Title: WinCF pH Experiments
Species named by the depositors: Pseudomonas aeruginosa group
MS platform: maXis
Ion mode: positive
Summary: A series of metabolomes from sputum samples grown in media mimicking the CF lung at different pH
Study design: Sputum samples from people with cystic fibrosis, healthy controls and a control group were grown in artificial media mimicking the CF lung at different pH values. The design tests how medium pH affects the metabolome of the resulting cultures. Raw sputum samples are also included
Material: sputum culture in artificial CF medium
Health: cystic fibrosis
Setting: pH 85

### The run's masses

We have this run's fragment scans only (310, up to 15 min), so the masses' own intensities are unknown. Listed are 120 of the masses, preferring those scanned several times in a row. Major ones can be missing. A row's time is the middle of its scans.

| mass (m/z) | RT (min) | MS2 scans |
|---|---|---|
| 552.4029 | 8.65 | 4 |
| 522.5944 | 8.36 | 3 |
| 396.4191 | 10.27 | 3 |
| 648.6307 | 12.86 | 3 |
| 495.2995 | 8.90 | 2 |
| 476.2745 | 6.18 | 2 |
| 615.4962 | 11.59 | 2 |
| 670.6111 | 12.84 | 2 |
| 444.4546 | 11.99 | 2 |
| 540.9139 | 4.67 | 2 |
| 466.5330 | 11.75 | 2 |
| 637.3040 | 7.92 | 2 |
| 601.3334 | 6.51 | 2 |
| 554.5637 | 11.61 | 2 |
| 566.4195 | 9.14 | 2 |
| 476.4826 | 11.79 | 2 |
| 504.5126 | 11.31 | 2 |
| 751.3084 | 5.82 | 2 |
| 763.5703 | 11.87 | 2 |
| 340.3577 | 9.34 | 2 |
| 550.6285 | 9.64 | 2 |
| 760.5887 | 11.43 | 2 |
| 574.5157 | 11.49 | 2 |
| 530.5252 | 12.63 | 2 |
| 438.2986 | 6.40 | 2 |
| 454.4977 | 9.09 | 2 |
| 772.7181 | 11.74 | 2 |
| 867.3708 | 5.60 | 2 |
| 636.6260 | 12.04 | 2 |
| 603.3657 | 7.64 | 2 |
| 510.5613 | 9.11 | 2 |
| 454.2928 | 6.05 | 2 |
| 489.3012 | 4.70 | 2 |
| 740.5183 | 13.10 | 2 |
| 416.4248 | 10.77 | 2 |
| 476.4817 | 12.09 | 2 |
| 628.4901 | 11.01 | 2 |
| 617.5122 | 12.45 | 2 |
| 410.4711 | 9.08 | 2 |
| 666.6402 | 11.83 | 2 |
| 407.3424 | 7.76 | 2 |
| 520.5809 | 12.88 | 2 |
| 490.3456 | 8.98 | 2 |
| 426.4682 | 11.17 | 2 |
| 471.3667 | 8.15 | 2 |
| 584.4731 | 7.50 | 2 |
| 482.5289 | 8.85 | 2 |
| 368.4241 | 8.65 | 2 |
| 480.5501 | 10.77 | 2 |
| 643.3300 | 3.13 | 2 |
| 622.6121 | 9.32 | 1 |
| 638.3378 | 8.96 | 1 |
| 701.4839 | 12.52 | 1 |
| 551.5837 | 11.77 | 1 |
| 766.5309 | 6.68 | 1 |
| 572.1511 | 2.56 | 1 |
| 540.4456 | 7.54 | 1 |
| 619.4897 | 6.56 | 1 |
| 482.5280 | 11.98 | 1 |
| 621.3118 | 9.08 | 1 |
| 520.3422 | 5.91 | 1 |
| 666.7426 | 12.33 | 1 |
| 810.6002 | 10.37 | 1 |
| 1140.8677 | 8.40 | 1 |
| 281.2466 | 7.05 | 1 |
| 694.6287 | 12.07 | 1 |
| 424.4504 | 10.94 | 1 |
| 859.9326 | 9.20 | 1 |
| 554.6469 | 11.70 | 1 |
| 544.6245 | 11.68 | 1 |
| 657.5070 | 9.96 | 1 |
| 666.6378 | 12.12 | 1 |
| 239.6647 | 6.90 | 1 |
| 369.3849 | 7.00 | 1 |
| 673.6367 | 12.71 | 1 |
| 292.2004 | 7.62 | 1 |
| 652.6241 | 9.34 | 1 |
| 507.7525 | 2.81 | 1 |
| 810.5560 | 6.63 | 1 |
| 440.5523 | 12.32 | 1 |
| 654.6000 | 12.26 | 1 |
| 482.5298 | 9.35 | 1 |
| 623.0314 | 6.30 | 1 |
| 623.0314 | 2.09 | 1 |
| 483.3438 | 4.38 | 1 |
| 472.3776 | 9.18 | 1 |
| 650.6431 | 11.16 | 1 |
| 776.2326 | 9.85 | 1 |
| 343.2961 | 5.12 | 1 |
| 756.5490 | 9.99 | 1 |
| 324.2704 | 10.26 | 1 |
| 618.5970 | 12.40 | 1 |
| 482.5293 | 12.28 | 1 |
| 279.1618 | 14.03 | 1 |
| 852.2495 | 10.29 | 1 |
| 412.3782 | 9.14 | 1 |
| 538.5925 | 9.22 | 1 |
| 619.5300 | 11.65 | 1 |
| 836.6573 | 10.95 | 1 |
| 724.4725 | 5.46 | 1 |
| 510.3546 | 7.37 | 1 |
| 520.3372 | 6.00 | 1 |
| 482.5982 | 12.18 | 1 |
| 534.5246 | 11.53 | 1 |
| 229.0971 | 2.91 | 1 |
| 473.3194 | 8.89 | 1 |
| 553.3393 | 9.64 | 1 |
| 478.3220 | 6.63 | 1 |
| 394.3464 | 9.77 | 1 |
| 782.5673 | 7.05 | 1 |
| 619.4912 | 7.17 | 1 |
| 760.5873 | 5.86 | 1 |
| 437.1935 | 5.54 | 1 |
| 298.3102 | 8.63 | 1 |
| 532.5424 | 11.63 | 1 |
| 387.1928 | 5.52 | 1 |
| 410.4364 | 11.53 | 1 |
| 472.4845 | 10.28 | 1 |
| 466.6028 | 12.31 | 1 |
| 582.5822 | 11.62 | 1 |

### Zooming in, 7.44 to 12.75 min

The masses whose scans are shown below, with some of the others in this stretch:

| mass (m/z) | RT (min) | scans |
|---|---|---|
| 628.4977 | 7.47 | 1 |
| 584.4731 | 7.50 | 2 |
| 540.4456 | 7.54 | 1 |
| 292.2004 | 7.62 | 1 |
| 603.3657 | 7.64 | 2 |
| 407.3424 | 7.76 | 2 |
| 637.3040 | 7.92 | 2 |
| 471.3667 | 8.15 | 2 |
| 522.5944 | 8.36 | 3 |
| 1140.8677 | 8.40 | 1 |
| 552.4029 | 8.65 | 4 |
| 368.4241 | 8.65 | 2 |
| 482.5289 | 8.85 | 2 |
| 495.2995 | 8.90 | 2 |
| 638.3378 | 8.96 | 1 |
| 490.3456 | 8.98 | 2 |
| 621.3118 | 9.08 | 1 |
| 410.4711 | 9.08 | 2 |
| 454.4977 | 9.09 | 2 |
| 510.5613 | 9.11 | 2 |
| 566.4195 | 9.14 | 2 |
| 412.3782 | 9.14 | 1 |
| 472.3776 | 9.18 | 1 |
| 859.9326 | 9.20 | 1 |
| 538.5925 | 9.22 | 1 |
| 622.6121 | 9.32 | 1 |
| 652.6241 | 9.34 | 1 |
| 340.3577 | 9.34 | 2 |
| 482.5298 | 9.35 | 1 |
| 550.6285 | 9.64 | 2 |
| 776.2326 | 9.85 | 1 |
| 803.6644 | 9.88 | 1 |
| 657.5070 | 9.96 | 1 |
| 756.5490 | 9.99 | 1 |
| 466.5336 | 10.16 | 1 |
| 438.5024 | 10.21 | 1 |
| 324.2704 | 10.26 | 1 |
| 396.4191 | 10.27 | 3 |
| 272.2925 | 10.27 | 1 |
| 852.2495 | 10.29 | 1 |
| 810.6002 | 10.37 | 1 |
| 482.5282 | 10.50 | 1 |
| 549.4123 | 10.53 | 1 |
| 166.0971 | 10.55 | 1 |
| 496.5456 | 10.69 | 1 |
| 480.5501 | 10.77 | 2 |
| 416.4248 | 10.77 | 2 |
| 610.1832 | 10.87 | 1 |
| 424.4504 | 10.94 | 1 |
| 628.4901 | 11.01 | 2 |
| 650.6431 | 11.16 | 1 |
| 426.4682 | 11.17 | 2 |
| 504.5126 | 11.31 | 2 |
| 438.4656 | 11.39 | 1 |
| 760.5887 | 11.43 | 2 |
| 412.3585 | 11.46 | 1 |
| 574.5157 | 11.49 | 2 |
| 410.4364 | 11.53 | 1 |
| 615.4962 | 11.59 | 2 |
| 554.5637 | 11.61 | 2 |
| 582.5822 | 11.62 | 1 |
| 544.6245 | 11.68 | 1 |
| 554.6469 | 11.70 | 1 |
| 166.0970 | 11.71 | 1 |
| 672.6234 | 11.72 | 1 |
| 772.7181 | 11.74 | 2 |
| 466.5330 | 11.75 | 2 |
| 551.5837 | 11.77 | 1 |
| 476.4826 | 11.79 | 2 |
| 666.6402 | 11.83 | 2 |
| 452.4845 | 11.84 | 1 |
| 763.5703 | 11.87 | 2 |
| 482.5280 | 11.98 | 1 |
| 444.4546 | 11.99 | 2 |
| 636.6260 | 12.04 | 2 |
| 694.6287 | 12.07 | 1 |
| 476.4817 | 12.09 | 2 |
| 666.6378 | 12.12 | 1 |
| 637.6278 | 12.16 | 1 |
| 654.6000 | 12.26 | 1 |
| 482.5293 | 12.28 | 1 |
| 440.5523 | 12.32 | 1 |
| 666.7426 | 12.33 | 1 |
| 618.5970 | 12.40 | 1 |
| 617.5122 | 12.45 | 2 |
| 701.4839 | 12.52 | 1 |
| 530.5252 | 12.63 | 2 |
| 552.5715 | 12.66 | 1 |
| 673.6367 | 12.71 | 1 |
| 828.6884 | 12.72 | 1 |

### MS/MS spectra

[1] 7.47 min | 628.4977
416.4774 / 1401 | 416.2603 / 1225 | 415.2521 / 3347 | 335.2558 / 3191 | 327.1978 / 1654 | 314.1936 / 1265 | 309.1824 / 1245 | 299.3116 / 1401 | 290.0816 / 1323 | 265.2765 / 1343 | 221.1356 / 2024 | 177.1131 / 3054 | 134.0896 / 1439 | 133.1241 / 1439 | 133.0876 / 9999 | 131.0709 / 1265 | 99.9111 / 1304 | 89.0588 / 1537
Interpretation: Tentative composition C32H70NO10+.

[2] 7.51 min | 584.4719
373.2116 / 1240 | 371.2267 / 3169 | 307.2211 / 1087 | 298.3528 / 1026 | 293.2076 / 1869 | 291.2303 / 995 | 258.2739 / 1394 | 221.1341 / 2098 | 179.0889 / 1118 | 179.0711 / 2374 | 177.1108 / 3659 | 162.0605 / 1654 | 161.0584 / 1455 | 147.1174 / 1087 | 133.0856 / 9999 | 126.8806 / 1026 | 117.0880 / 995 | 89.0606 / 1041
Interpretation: Tentatively CCCCCCCCCCCCCCOCCOCCOCCOCCOCCOCCOCCOCCO or a related isomer (C30H62O9, [M+NH4]+).
Peaks: m/z 89.0606 C4H9O2+ | m/z 133.0856 C6H13O3+ | m/z 147.1174 C11H15+ | m/z 161.0584 C10H9O2+ | m/z 177.1108 C8H17O4+ | m/z 179.0711 C10H11O3+ | m/z 291.2303 C19H31O2+ | m/z 371.2267 C16H35O9+

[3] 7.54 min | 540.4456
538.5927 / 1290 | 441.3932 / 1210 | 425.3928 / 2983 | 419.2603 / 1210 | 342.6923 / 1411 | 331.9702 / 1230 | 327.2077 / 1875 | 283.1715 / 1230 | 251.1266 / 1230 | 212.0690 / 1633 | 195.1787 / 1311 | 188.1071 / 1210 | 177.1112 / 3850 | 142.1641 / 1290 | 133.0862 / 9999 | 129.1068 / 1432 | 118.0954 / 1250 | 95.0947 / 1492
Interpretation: C28H62NO8+; most likely C28H58O8 as [M+NH4]+. No structure assigned.

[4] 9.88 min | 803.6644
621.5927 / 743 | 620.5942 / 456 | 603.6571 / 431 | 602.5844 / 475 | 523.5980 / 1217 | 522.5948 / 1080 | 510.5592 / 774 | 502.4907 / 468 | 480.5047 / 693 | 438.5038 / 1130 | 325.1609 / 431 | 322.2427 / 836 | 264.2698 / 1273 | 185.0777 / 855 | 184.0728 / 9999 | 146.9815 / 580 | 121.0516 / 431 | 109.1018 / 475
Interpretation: A weak lead: SM 40:0;O4, C45H93N2O8P, [M+H-H2O]+.
Peaks: m/z 109.1018 C8H13+ | m/z 184.0728 C5H15NO4P+ | m/z 264.2698 C18H34N+ | m/z 438.5038 C30H64N+ | m/z 510.5592 C34H72NO+ | m/z 522.5948 C36H76N+ | m/z 602.5844 C40H76NO2+ | m/z 603.6571 C41H83N2+ | m/z 620.5942 C40H78NO3+

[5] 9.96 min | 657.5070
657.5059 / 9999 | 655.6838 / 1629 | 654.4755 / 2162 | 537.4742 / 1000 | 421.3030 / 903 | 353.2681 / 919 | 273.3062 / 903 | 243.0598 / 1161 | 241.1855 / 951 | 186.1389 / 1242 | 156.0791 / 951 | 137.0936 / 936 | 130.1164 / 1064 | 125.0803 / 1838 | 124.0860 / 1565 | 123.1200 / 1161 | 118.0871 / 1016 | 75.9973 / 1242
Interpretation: Ion formula C39H70NaO6+; adduct and structure open. Another ion of the same compound would help confirm this.

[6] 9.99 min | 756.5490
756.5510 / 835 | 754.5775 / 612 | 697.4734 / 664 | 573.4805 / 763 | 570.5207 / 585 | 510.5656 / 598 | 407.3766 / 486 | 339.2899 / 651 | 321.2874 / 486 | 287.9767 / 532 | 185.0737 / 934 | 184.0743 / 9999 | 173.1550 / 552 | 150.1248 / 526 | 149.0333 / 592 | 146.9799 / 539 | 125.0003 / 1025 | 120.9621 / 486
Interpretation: Probably PC 34:3, C42H78NO8P, as [M+H]+.
Peaks: m/z 125.0003 C2H6O4P+ | m/z 339.2899 C21H39O3+ | m/z 756.5510 precursor

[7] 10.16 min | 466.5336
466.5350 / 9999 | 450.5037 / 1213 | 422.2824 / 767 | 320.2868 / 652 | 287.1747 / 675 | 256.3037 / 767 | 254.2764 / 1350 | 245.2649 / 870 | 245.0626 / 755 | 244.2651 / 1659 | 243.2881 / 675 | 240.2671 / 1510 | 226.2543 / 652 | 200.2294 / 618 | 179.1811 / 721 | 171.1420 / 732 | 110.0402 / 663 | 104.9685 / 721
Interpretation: Tentative composition C32H68N+.

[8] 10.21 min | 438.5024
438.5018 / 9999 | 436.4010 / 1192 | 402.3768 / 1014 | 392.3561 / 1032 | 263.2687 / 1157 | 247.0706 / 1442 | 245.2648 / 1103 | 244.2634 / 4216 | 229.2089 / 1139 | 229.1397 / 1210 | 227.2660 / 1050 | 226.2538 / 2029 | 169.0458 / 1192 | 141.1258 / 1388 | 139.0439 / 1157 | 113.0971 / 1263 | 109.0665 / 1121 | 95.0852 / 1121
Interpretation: Small ions: 95.0852 C7H11+.

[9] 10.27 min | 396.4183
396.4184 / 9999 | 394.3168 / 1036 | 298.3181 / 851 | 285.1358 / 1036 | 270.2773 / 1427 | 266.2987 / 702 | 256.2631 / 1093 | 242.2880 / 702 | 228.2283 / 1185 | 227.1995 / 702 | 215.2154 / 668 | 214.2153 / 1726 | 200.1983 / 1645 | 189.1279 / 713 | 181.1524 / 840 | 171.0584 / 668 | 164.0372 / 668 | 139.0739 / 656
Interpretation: Tentative composition C26H54NO+. This scan alone may not settle the call.

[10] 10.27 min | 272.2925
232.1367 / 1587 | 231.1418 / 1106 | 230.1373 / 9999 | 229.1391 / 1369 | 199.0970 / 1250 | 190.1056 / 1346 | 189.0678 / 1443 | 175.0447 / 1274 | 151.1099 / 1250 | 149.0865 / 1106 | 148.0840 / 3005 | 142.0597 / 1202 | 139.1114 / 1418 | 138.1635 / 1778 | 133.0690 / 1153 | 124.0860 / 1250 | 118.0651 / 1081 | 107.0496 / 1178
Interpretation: No annotation.

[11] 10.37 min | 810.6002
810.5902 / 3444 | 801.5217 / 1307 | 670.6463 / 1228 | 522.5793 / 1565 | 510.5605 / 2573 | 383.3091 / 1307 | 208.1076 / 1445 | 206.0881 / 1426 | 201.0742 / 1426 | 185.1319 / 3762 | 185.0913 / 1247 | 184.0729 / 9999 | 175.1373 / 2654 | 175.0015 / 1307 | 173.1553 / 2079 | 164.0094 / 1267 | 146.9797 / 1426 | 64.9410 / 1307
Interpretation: Probably PC 38:4, C46H84NO8P, as [M+H]+.
Peaks: m/z 184.0729 C5H15NO4P+ | m/z 185.1319 C14H17+ | m/z 201.0742 C9H13O5+ | m/z 510.5605 C34H72NO+ | m/z 670.6463 C45H84NO2+ | m/z 810.5902 precursor

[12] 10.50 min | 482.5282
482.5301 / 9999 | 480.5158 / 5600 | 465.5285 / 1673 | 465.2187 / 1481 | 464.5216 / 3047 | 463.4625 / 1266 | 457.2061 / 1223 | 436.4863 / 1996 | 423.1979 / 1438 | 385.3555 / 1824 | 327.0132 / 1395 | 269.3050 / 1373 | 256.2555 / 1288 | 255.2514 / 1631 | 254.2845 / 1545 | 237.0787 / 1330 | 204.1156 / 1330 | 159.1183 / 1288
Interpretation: Tentative composition C32H68NO+. This scan alone may not settle the call. Much of the strong signal is not assigned to this ion.

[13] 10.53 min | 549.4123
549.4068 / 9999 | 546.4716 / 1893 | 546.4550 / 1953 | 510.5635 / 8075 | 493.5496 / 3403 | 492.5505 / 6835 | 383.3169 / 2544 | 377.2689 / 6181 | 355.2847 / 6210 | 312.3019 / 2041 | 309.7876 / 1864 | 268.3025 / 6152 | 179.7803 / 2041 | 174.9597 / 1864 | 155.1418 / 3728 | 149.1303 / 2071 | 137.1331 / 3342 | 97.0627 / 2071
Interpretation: Small ions: 137.1331 C10H17+.

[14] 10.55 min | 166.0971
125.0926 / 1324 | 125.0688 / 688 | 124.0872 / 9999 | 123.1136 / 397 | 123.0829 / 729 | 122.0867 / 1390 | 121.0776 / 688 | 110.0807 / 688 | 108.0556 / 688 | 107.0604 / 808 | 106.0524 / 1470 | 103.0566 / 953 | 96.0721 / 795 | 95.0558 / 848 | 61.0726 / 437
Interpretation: Tentative composition C8H12N3O+. This scan alone may not settle the call.
Peaks: m/z 106.0524 C6H6N2+• | m/z 107.0604 C6H7N2+ (loss of C2H5NO) | m/z 108.0556 C5H6N3+ (loss of C3H6O) | m/z 124.0872 C6H10N3+ (loss of C2H2O)

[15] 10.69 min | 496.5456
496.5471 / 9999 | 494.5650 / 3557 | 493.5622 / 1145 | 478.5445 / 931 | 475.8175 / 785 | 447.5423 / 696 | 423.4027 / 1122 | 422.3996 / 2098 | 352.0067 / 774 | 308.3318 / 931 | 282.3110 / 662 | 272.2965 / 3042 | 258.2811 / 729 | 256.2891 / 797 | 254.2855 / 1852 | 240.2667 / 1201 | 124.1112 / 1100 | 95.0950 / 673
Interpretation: Tentative composition C33H70NO+.

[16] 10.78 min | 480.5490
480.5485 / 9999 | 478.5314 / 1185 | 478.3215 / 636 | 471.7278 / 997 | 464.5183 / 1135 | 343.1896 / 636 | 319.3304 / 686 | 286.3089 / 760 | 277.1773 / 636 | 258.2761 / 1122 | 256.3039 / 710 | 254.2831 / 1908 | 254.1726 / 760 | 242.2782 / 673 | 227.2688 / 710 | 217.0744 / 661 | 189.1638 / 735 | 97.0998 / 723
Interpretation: Tentative composition C33H70N+.

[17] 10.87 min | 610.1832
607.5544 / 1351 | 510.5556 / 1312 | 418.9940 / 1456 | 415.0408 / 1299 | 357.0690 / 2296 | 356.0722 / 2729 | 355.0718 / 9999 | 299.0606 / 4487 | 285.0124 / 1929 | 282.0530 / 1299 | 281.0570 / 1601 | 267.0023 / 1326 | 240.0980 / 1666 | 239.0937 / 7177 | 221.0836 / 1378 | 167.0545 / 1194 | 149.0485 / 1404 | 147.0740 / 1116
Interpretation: Likely siloxane background ion. This scan alone may not settle the call.

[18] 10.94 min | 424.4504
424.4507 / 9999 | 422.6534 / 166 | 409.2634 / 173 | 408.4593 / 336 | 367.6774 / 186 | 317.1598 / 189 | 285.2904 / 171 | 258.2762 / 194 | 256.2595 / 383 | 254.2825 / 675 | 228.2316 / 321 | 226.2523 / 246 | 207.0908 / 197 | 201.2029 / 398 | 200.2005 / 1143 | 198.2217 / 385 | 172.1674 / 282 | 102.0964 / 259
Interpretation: Tentative composition C28H58NO+.

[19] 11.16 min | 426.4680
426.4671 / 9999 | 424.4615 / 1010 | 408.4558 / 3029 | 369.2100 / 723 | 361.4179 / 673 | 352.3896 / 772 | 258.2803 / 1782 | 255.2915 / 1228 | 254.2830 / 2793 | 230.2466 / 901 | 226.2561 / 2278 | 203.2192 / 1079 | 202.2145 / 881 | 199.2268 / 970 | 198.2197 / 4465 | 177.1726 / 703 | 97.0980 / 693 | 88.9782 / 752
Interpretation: Tentative composition C28H60NO+.

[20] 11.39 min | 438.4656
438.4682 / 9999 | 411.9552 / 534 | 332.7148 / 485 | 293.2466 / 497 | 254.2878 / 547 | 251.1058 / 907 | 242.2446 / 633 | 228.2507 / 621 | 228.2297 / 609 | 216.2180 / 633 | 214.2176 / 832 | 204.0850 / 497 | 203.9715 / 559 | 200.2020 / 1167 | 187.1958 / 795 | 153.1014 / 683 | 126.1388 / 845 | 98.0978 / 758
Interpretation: Tentative composition C29H60NO+. This scan alone may not settle the call.

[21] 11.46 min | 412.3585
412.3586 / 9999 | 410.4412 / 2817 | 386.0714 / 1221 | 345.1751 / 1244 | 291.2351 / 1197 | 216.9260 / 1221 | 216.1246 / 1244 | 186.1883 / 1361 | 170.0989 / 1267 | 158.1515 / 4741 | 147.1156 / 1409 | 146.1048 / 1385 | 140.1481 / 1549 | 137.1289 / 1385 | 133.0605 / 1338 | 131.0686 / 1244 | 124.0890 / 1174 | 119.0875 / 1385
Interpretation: Not annotated.

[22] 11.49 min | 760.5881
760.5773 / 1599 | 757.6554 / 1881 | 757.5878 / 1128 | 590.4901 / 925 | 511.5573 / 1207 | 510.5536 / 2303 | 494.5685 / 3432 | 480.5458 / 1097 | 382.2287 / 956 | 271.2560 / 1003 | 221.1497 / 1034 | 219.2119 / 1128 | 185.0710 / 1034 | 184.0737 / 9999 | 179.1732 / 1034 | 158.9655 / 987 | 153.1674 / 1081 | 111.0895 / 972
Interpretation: C42H83NO8P+; most likely C42H82NO8P as [M+H]+. No structure assigned. Class: Glycerophospholipids.
Peaks: m/z 184.0737 C5H15NO4P+ | m/z 219.2119 C16H27+ | m/z 494.5685 C34H72N+ | m/z 590.4901 C33H69NO5P+ | m/z 760.5773 precursor

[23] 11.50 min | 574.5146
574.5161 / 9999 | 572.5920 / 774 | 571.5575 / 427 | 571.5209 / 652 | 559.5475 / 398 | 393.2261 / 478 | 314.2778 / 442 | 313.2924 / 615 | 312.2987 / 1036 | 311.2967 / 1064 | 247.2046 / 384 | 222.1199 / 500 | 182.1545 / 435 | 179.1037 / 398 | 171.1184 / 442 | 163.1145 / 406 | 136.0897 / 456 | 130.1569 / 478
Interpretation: Tentative composition C35H69NNaO3+. Another ion of the same compound would help confirm this.

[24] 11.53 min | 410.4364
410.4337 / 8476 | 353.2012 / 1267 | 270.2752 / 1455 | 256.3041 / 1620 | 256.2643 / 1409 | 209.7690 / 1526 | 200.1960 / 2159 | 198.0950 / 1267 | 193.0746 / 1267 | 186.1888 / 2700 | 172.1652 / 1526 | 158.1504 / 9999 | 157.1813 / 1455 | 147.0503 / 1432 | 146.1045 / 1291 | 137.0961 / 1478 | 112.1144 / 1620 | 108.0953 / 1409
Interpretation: Tentative composition C27H56NO+. This scan alone may not settle the call. Much of the strong signal is not assigned to this ion.

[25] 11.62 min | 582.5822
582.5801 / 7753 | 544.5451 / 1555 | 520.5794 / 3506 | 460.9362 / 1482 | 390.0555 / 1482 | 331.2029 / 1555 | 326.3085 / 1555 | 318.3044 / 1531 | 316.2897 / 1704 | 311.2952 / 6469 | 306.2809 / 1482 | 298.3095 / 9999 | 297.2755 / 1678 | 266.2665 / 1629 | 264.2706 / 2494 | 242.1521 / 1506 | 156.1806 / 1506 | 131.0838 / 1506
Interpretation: Formula candidates: C37H76NO3+ 0.33.

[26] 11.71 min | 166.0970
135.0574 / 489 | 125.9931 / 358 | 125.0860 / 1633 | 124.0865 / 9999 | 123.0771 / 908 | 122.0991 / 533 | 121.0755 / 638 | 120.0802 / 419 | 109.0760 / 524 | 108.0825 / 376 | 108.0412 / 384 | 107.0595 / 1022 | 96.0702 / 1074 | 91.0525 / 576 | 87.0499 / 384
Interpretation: C8H12N3O+; most likely C8H11N3O as [M+H]+. No structure assigned. This scan alone may not settle the call.
Peaks: m/z 107.0595 C6H7N2+ (loss of C2H5NO) | m/z 109.0760 C6H9N2+ (loss of C2H3NO) | m/z 121.0755 C7H9N2+ (loss of CH3NO) | m/z 124.0865 C6H10N3+ (loss of C2H2O)
Chance of each structure for C8H11N3O [M+H]+: N-(4,6-dimethylpyrimidin-2-yl)acetamide, CC(=O)Nc1nc(C)cc(C)n1: 0.15 | none of these: 0.85

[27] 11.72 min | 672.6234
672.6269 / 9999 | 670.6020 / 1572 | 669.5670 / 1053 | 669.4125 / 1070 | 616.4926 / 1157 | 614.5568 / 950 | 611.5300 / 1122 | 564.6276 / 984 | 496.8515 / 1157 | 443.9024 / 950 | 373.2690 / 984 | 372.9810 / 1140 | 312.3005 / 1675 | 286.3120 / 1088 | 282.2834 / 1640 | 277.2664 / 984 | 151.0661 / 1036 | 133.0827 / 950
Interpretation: Ion formula C42H83NNaO3+; adduct and structure open. Another ion of the same compound would help confirm this.

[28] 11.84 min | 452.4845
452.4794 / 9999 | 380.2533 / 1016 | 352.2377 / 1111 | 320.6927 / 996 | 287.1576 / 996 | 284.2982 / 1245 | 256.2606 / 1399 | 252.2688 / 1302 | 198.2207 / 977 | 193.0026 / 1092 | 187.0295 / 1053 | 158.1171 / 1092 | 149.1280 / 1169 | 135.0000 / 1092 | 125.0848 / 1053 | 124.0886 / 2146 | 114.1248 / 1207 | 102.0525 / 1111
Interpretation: Tentative composition C30H62NO+. This scan alone may not settle the call.

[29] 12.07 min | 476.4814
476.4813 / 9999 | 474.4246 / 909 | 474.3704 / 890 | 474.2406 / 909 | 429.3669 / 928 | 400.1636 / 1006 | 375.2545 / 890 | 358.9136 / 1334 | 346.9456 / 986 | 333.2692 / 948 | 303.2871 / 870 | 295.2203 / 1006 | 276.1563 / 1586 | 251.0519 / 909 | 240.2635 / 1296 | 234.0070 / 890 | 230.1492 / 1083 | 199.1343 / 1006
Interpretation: Tentative composition C30H63NNaO+. Another ion of the same compound would help confirm this.

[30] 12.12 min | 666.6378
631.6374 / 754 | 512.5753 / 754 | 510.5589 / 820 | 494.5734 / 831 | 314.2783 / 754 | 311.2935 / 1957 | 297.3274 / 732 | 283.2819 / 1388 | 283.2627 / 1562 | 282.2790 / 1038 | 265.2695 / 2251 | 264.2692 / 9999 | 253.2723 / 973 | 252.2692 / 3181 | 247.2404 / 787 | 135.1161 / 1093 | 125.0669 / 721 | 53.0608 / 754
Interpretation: Probably Cer 42:1;O3, C42H83NO4, as [M+H]+.
Peaks: m/z 135.1161 C10H15+ | m/z 247.2404 C18H31+ | m/z 252.2692 C17H34N+ | m/z 264.2692 C18H34N+ | m/z 282.2790 C18H36NO+ | m/z 283.2627 C18H35O2+ | m/z 311.2935 C20H39O2+ | m/z 510.5589 C34H72NO+

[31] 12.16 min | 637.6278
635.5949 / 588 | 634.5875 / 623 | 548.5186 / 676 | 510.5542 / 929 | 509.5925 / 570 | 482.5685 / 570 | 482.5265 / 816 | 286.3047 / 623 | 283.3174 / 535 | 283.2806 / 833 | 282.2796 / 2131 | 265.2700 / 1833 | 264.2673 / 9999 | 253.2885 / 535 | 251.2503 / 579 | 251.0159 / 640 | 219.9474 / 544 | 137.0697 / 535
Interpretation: Formula candidates: C40H81N2O3+ 0.20.

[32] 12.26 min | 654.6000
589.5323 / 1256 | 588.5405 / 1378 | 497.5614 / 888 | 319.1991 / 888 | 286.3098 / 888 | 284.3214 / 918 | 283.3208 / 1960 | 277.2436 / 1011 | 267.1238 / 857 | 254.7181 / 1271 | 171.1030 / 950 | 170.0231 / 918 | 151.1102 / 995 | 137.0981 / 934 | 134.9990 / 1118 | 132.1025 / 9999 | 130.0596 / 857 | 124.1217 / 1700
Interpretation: Small ions: 132.1025 C6H14NO2+. Formula candidates: C40H80NO5+ 0.13.

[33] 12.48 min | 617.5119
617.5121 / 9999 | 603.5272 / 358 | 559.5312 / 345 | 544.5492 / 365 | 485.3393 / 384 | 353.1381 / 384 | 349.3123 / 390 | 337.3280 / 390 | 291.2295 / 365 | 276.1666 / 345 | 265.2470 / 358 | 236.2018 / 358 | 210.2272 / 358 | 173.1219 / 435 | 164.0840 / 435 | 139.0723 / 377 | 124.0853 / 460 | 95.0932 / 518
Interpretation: Tentative composition C37H70NaO5+. Another ion of the same compound would help confirm this.

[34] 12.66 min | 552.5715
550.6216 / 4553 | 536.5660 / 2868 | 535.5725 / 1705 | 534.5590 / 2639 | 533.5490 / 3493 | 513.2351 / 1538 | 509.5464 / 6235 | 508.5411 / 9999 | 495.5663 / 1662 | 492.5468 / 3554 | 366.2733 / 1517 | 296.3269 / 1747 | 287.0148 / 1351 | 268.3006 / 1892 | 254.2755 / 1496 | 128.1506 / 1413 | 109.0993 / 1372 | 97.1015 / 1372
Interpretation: Tentative composition C36H74NO2+.

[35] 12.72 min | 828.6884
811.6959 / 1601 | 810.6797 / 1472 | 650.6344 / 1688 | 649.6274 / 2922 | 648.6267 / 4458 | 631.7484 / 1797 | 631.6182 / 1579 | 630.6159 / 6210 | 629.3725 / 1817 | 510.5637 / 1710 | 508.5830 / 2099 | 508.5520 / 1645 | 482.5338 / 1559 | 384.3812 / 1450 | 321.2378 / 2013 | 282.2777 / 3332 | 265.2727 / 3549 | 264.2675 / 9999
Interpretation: Probably HexCer 42:1;O3, C48H93NO9, as [M+H]+.

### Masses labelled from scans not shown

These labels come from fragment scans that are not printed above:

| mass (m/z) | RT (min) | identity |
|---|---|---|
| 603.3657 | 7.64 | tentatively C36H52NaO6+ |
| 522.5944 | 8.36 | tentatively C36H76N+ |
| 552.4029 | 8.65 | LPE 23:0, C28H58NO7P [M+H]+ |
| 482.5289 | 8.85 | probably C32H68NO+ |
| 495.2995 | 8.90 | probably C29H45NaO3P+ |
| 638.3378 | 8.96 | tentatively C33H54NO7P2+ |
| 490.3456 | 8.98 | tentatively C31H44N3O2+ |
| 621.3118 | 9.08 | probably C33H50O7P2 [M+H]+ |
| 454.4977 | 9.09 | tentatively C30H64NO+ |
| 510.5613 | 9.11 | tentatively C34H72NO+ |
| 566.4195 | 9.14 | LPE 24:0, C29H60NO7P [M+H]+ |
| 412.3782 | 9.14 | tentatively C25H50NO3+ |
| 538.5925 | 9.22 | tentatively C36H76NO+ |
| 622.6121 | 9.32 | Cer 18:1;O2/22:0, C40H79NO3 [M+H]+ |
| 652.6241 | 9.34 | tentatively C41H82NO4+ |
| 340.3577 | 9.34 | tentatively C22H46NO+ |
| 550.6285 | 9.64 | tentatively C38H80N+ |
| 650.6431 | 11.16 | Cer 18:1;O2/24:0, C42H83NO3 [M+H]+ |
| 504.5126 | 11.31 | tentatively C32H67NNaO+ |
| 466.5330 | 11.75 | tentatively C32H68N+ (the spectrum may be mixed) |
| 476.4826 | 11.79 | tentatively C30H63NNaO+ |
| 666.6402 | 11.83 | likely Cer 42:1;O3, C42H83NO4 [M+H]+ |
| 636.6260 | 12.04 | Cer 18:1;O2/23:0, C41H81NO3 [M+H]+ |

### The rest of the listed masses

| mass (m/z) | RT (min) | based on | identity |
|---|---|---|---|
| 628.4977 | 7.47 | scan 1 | tentatively C32H70NO10+ |
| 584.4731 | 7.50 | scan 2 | tentatively CCCCCCCCCCCCCCOCCOCCOCCOCCOCCOCCOCCOCCO or an isomer, C30H62O9 [M+NH4]+, usually a lab contaminant |
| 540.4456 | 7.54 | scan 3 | probably C28H58O8 [M+NH4]+ |
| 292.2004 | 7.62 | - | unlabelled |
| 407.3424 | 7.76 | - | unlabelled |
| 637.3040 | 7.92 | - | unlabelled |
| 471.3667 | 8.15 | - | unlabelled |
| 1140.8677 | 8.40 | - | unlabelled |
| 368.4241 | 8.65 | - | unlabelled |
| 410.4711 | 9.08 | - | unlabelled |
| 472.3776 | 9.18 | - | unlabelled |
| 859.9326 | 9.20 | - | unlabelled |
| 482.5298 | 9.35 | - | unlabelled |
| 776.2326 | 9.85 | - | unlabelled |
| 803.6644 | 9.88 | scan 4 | tentatively SM 40:0;O4, C45H93N2O8P [M+H-H2O]+ |
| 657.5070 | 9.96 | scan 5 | probably C39H70NaO6+ |
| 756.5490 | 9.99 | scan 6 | likely PC 34:3, C42H78NO8P [M+H]+ |
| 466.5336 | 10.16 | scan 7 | tentatively C32H68N+ |
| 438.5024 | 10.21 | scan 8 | unlabelled |
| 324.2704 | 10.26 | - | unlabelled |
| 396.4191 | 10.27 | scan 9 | tentatively C26H54NO+ |
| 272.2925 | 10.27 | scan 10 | unlabelled |
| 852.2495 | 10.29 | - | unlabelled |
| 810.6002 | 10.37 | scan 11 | likely PC 38:4, C46H84NO8P [M+H]+ |
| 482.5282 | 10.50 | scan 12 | tentatively C32H68NO+ (the spectrum may be mixed) |
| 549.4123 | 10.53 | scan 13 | unlabelled |
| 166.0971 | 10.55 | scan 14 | tentatively C8H12N3O+ |
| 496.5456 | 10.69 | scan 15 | tentatively C33H70NO+ |
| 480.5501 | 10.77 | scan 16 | tentatively C33H70N+ |
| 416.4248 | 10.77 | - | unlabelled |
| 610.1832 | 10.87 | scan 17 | probably a siloxane background ion |
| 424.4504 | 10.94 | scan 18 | tentatively C28H58NO+ |
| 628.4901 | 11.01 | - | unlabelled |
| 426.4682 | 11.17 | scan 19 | tentatively C28H60NO+ |
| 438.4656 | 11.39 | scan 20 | tentatively C29H60NO+ |
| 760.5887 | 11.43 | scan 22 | probably C42H82NO8P [M+H]+ |
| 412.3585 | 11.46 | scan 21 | unlabelled |
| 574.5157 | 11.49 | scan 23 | tentatively C35H69NNaO3+ |
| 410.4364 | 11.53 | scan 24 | tentatively C27H56NO+ (the spectrum may be mixed) |
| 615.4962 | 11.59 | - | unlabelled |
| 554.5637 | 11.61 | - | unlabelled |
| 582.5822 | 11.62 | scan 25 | unlabelled |
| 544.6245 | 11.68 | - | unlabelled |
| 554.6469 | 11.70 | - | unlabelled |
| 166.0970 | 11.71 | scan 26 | probably C8H11N3O [M+H]+ |
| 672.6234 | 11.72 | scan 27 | probably C42H83NNaO3+ |
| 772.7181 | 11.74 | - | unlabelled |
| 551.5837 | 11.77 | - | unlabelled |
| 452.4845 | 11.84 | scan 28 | tentatively C30H62NO+ |
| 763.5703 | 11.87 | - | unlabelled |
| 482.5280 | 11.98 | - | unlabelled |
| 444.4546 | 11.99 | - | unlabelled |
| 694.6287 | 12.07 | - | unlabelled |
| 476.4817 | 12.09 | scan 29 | tentatively C30H63NNaO+ |
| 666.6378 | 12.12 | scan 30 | likely Cer 42:1;O3, C42H83NO4 [M+H]+ |
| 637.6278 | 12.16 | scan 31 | unlabelled |
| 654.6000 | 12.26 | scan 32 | unlabelled |
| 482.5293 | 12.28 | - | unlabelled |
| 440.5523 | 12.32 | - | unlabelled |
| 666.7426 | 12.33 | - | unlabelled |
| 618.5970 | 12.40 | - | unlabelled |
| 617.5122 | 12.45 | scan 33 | tentatively C37H70NaO5+ |
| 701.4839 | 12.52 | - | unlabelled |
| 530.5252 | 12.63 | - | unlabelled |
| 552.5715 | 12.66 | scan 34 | tentatively C36H74NO2+ |
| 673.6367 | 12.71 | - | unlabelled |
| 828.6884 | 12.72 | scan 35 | likely HexCer 42:1;O3, C48H93NO9 [M+H]+ |